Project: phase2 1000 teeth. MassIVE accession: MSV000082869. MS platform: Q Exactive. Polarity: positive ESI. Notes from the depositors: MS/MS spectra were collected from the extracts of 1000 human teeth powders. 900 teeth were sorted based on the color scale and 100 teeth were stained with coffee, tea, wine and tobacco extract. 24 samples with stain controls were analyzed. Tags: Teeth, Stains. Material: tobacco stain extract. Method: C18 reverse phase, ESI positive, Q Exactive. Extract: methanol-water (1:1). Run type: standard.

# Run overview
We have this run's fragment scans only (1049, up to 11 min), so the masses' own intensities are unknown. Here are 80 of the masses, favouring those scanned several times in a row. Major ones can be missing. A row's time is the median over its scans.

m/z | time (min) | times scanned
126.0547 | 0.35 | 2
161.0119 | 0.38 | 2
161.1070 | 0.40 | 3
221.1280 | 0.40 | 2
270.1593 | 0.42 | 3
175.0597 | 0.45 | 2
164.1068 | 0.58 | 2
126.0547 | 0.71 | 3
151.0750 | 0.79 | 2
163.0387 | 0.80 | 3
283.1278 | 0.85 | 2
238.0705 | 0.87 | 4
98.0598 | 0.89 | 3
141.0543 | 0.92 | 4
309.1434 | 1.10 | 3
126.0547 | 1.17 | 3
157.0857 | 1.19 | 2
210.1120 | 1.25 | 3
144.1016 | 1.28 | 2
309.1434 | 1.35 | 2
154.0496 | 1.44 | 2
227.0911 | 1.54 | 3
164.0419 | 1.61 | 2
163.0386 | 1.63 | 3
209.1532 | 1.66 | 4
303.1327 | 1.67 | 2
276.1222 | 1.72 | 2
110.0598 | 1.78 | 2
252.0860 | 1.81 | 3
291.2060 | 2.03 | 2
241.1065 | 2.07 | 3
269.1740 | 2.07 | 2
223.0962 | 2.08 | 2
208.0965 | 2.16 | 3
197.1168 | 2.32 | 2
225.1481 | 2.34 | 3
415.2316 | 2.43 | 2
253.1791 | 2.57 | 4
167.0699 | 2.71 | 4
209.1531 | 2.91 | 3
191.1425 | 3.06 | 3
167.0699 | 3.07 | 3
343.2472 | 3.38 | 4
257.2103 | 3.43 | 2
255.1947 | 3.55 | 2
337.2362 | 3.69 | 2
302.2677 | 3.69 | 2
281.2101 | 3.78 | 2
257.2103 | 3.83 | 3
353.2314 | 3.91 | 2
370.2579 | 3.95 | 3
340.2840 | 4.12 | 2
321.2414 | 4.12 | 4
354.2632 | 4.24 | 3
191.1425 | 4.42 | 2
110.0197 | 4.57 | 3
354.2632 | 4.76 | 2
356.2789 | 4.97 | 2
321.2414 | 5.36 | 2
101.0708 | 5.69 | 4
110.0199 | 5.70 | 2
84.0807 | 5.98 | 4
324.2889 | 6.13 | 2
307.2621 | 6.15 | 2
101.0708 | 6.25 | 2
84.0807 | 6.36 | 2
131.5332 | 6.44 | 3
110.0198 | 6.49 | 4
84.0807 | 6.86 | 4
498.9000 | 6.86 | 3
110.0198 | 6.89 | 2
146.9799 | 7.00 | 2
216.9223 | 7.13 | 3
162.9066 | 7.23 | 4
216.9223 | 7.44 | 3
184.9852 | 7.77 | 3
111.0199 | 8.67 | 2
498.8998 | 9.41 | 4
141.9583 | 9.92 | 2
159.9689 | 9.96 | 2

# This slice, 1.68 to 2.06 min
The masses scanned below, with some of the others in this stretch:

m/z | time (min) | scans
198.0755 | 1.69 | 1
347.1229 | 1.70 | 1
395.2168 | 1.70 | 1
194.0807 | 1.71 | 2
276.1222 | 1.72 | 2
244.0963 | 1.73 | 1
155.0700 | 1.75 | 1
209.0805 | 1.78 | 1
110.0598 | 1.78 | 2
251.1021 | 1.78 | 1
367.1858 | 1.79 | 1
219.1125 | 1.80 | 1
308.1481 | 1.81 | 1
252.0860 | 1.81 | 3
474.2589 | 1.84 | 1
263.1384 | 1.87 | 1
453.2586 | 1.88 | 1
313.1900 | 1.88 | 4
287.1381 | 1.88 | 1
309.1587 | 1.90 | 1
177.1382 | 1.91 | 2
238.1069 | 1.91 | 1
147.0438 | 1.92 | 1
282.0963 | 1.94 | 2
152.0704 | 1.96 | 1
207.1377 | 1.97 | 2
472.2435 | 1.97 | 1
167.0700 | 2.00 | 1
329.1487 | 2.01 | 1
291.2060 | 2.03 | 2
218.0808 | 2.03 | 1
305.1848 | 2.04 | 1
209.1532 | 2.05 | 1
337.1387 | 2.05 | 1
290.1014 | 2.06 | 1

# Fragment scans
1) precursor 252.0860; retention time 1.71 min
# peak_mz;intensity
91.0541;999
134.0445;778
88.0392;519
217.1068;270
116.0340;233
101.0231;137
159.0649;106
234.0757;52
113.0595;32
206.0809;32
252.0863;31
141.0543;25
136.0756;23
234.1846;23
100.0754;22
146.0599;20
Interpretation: Putatively Phenylacetylaspartic acid (C12H13NO5, [M+H]+): O=C(O)CC(NC(=O)Cc1ccccc1)C(=O)O. Class: Organic acids and derivatives > Carboxylic acids and derivatives.
Assigned peaks: 88.0392 C3H6NO2+ loss of C9H8O3; 91.0541 C7H7+ benzyl/tropylium; 116.0340 C4H6NO3+ loss of C8H8O2; 134.0445 C4H8NO4+ (piece *NC(CC(=O)O)C(=O)O); 136.0756 C8H10NO+ (piece *NC(=O)Cc1ccccc1); 146.0599 C9H8NO+ loss of C3H6O4; 206.0809 C11H12NO3+ loss of CH2O2; 234.0757 C12H12NO4+ loss of H2O; 252.0863 C12H14NO5+ precursor

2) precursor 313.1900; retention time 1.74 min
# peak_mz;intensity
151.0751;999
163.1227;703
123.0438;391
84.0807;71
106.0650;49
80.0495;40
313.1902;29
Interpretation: Composition C19H25N2O2+; not identified further.
Assigned peaks: 84.0807 C5H10N+; 106.0650 C7H8N+; 123.0438 C7H7O2+ loss of C12H18N2; 151.0751 C9H11O2+ loss of C10H14N2; 163.1227 C10H15N2+ loss of C9H10O2; 313.1902 C19H25N2O2+ precursor

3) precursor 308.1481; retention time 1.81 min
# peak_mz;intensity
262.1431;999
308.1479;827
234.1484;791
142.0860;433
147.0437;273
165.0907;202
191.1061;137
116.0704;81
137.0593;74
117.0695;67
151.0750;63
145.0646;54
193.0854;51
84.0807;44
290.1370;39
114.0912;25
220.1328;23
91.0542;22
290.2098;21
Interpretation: Likely formula C16H21NO5 ([M+H]+, ion C16H22NO5+).
Assigned peaks: 84.0807 C5H10N+; 116.0704 C5H10NO2+ loss of C11H12O3; 117.0695 C9H9+ loss of C7H13NO5; 137.0593 C8H9O2+ loss of C8H13NO3; 142.0860 C7H12NO2+ loss of C9H10O3; 145.0646 C10H9O+ loss of C6H13NO4; 147.0437 C9H7O2+ loss of C7H15NO3; 151.0750 C9H11O2+ loss of C7H11NO3; 165.0907 C10H13O2+ loss of C6H9NO3; 191.1061 C12H15O2+ loss of C4H7NO3; 193.0854 C11H13O3+ loss of C5H9NO2; 234.1484 C14H20NO2+ loss of C2H2O3; 262.1431 C15H20NO3+ loss of CH2O2; 308.1479 C16H22NO5+ precursor

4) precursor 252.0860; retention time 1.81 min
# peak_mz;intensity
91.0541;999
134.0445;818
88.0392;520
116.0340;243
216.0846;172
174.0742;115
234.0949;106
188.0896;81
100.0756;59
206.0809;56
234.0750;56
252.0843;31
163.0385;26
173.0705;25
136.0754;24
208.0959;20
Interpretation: [M+H]+ of C12H13NO5. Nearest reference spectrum Phenylacetylaspartic acid, O=C(O)CC(NC(=O)Cc1ccccc1)C(=O)O; the fit is partial, so an isomer is as likely. Class: Carboxylic acids and derivatives.
Assigned peaks: 88.0392 C3H6NO2+ loss of C9H8O3; 91.0541 C7H7+ loss of C5H7NO5; 116.0340 C4H6NO3+ loss of C8H8O2; 134.0445 C4H8NO4+ loss of C8H6O; 136.0754 C8H10NO+ loss of C4H4O4; 206.0809 C11H12NO3+ loss of CH2O2; 234.0750 C12H12NO4+ loss of H2O; 252.0843 C12H14NO5+ precursor

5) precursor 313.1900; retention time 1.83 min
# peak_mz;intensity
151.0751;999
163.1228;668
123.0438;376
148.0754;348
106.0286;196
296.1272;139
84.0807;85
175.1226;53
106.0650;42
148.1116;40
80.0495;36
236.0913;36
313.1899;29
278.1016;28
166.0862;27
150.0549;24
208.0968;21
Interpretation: Composition C19H25N2O2+; not identified further.
Assigned peaks: 84.0807 C5H10N+; 106.0286 C6H4NO+; 106.0650 C7H8N+; 123.0438 C7H7O2+ loss of C12H18N2; 148.0754 C9H10NO+ loss of C10H15NO; 151.0751 C9H11O2+ loss of C10H14N2; 163.1228 C10H15N2+ loss of C9H10O2; 175.1226 C11H15N2+ loss of C8H10O2; 313.1899 C19H25N2O2+ precursor

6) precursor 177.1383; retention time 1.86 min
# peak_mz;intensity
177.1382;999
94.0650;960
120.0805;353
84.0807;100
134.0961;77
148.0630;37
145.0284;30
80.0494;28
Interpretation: Composition C11H17N2+; not identified further.
Assigned peaks: 84.0807 C5H10N+ loss of C6H7N; 94.0650 C6H8N+ loss of C5H9N; 120.0805 C8H10N+ loss of C3H7N; 134.0961 C9H12N+ loss of C2H5N; 177.1382 C11H17N2+ precursor
Chance of each structure: N-Methylnicotinium, CN1CCCC1c1ccc[n+](C)c1 as [M]+ 20%; Methylnicotine, Cc1ccc(C2CCCN2C)cn1 as [M+H]+ 6%; something else 74%

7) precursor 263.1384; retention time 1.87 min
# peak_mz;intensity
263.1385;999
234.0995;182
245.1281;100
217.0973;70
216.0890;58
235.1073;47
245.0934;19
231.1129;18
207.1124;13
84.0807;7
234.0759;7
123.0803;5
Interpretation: Likely formula C14H18N2O3 ([M+H]+, ion C14H19N2O3+).
Assigned peaks: 207.1124 C11H15N2O2+ loss of C3H4O; 216.0890 C12H12N2O2+•; 217.0973 C12H13N2O2+ loss of C2H6O; 231.1129 C13H15N2O2+ loss of CH4O; 234.0995 C12H14N2O3+•; 235.1073 C12H15N2O3+ loss of C2H4; 245.1281 C14H17N2O2+ loss of H2O; 263.1385 C14H19N2O3+ precursor
Chance of each structure for C14H18N2O3 [M+H]+: CCOc1c(C)cc2[nH]c(CCC(=O)O)nc2c1C 10%; something else 90%

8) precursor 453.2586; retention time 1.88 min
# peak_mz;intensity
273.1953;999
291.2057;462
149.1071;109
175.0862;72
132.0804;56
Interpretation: Likely formula C23H36N2O7 ([M+H]+, ion C23H37N2O7+). Class: Fatty Acyls.
Assigned peaks: 132.0804 C9H10N+; 149.1071 C9H13N2+; 175.0862 C10H11N2O+; 273.1953 C17H25N2O+ loss of C6H12O6; 291.2057 C17H27N2O2+ loss of C6H10O5
Chance of each structure for C23H36N2O7 [M+H]+: CC(CCCCCC(=O)N1CCCC1c1cccnc1)OC1OC(CO)C(O)C(O)C1O (in silico) 15%; CCCCCC(CC(=O)N1CCCC1c1cccnc1)OC1OC(CO)C(O)C(O)C1O (in silico) 5%; something else 80%

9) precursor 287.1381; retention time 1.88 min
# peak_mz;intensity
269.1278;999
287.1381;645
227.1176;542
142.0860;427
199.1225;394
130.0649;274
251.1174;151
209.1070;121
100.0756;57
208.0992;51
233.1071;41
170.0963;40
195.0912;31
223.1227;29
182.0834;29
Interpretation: Likely formula C16H18N2O3 ([M+H]+, ion C16H19N2O3+).
Assigned peaks: 100.0756 C5H10NO+ loss of C11H9NO2; 130.0649 C9H8N+ loss of C7H11NO3; 142.0860 C7H12NO2+ loss of C9H7NO; 199.1225 C13H15N2+ loss of C3H4O3; 209.1070 C14H13N2+ loss of C2H6O3; 227.1176 C14H15N2O+ loss of C2H4O2; 233.1071 C16H13N2+ loss of 3 H2O; 251.1174 C16H15N2O+ loss of 2 H2O; 269.1278 C16H17N2O2+ loss of H2O; 287.1381 C16H19N2O3+ precursor
Chance of each structure for C16H18N2O3 [M+H]+: 2-[1-(2-indol-1-ylacetyl)pyrrolidin-2-yl]acetic acid, O=C(O)CC1CCCN1C(=O)Cn1ccc2ccccc21 19%; O=C(O)CC1CCCN1CC(=O)c1c[nH]c2ccccc12 (in silico) 7%; something else 74%

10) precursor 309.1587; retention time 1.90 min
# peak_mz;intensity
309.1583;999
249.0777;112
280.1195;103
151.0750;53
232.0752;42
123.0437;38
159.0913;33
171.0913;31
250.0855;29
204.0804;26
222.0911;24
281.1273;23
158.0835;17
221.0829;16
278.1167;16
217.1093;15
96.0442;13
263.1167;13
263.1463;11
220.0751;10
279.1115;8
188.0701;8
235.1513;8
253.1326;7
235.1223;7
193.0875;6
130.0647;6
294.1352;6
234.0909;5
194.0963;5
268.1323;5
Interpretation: Likely formula C19H20N2O2 ([M+H]+, ion C19H21N2O2+).
Assigned peaks: 96.0442 C5H6NO+; 123.0437 C7H7O2+ loss of C12H14N2; 130.0647 C9H8N+ loss of C10H13NO2; 151.0750 C9H11O2+ loss of C10H10N2; 158.0835 C10H10N2+•; 159.0913 C10H11N2+ loss of C9H10O2; 171.0913 C11H11N2+ loss of C8H10O2; 188.0701 C11H10NO2+ loss of C8H11N; 194.0963 C14H12N+ loss of C5H9NO2; 204.0804 C15H10N+ loss of C4H11NO2; 217.1093 C13H15NO2+•; 220.0751 C15H10NO+ loss of C4H11NO; 221.0829 C15H11NO+•; 222.0911 C15H12NO+ loss of C4H9NO; 232.0752 C16H10NO+; 234.0909 C16H12NO+ loss of C3H9NO; 235.1223 C16H15N2+ loss of C3H6O2; 249.0777 C16H11NO2+•; 250.0855 C16H12NO2+ loss of C3H9N; 253.1326 C16H17N2O+ loss of C3H4O; 263.1167 C17H15N2O+ loss of C2H6O; 268.1323 C17H18NO2+ loss of C2H3N; 278.1167 C18H16NO2+ loss of CH5N; 279.1115 C17H15N2O2+ loss of C2H6; 280.1195 C17H16N2O2+•; 281.1273 C17H17N2O2+ loss of C2H4; 309.1583 C19H21N2O2+ precursor

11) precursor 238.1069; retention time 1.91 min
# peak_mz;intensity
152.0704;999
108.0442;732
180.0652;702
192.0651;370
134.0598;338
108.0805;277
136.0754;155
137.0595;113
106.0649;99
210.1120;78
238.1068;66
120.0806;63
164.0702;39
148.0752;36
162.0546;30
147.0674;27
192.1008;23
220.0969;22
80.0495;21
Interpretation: Likely formula C12H15NO4 ([M+H]+, ion C12H16NO4+).
Assigned peaks: 106.0649 C7H8N+ loss of C5H8O4; 108.0442 C6H6NO+ loss of C6H10O3; 108.0805 C7H10N+ loss of C5H6O4; 120.0806 C8H10N+ loss of C4H6O4; 134.0598 C8H8NO+ loss of C4H8O3; 136.0754 C8H10NO+ loss of C4H6O3; 137.0595 C8H9O2+ loss of C4H7NO2; 152.0704 C8H10NO2+ loss of C4H6O2; 180.0652 C9H10NO3+ loss of C3H6O; 192.0651 C10H10NO3+ loss of C2H6O; 210.1120 C11H16NO3+ loss of CO; 238.1068 C12H16NO4+ precursor

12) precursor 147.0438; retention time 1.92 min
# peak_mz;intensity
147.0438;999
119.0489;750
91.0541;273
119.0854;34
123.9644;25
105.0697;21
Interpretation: Composition C9H7O2+; not identified further.
Assigned peaks: 91.0541 C7H7+ loss of C2O2; 119.0489 C8H7O+ loss of CO; 147.0438 C9H7O2+ precursor

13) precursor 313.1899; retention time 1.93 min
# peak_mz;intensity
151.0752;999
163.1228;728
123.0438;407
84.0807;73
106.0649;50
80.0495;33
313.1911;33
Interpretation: Composition C19H25N2O2+; not identified further.
Assigned peaks: 84.0807 C5H10N+; 106.0649 C7H8N+; 123.0438 C7H7O2+ loss of C12H18N2; 151.0752 C9H11O2+ loss of C10H14N2; 163.1228 C10H15N2+ loss of C9H10O2; 313.1911 C19H25N2O2+ precursor

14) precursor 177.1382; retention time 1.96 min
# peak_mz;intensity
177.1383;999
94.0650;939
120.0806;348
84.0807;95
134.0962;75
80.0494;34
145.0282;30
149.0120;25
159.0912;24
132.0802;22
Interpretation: Composition C11H17N2+; not identified further.
Assigned peaks: 84.0807 C5H10N+ loss of C6H7N; 94.0650 C6H8N+ loss of C5H9N; 120.0806 C8H10N+ loss of C3H7N; 134.0962 C9H12N+ loss of C2H5N; 177.1383 C11H17N2+ precursor
Chance of each structure: N-Methylnicotinium, CN1CCCC1c1ccc[n+](C)c1 as [M]+ 20%; Methylnicotine, Cc1ccc(C2CCCN2C)cn1 as [M+H]+ 6%; something else 74%

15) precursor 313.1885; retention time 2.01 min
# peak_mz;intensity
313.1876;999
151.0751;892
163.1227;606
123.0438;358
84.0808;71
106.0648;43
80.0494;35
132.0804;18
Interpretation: Likely formula C17H26N2O2 ([M+Na]+, ion C17H26N2NaO2+). Another ion of the same compound would help confirm this.
Assigned peaks: 84.0808 C5H10N+; 106.0648 C7H8N+; 123.0438 C7H7O2+ loss of C10H19N2Na; 151.0751 C9H11O2+ loss of C8H15N2Na; 163.1227 C10H15N2+ loss of C7H11NaO2; 313.1876 C17H26N2NaO2+ precursor

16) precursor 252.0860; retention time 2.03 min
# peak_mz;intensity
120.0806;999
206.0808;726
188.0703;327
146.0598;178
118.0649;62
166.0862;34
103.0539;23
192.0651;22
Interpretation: [M+H]+ of C12H13NO5, probably n-carboxyacetyl-d-phenylalanine, O=C(O)CC(=O)NC(Cc1ccccc1)C(=O)O. Class: Carboxylic acids and derivatives.
Assigned peaks: 118.0649 C8H8N+ loss of C4H6O5; 120.0806 C8H10N+ phenylalanine immonium; 146.0598 C9H8NO+ loss of C3H6O4; 188.0703 C11H10NO2+ loss of CH2O2 + H2O; 206.0808 C11H12NO3+ loss of CH2O2
Chance of each structure for C12H13NO5 [M+H]+: n-carboxyacetyl-d-phenylalanine, O=C(O)CC(=O)NC(Cc1ccccc1)C(=O)O 75%; something else 25%

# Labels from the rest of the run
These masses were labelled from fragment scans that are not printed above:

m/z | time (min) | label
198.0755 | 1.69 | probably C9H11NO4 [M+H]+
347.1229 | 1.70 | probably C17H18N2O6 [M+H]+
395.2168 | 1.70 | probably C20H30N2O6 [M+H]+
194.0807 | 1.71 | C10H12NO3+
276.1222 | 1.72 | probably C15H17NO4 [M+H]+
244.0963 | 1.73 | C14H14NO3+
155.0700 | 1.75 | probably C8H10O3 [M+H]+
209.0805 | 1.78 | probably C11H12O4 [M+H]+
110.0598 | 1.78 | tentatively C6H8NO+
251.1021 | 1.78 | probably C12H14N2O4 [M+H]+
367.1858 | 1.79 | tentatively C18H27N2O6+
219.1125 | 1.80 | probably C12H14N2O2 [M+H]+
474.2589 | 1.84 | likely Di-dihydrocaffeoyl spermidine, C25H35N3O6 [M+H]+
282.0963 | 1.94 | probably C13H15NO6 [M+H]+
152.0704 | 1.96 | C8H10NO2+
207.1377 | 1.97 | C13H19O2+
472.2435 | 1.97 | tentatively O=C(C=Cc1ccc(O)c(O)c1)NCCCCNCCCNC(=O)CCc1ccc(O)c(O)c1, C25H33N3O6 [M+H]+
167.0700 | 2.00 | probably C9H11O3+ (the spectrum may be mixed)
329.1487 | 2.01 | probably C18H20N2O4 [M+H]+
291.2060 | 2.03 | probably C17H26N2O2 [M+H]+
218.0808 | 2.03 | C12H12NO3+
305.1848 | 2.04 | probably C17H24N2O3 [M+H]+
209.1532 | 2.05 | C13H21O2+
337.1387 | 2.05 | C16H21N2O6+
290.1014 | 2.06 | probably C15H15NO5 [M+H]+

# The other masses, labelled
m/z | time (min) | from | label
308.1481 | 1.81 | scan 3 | probably C16H21NO5 [M+H]+
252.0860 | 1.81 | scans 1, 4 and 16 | putatively Phenylacetylaspartic acid, C12H13NO5 [M+H]+
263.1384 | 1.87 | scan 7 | probably C14H18N2O3 [M+H]+
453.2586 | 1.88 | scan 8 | probably C23H36N2O7 [M+H]+
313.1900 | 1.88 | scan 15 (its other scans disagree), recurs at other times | probably C17H26N2O2 [M+Na]+ (perhaps background, or a peak's tail)
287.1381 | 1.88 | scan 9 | probably C16H18N2O3 [M+H]+
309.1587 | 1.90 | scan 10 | probably C19H20N2O2 [M+H]+
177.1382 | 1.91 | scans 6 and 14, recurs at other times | C11H17N2+ (perhaps background, or a peak's tail)
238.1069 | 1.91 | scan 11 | probably C12H15NO4 [M+H]+
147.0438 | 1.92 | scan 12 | C9H7O2+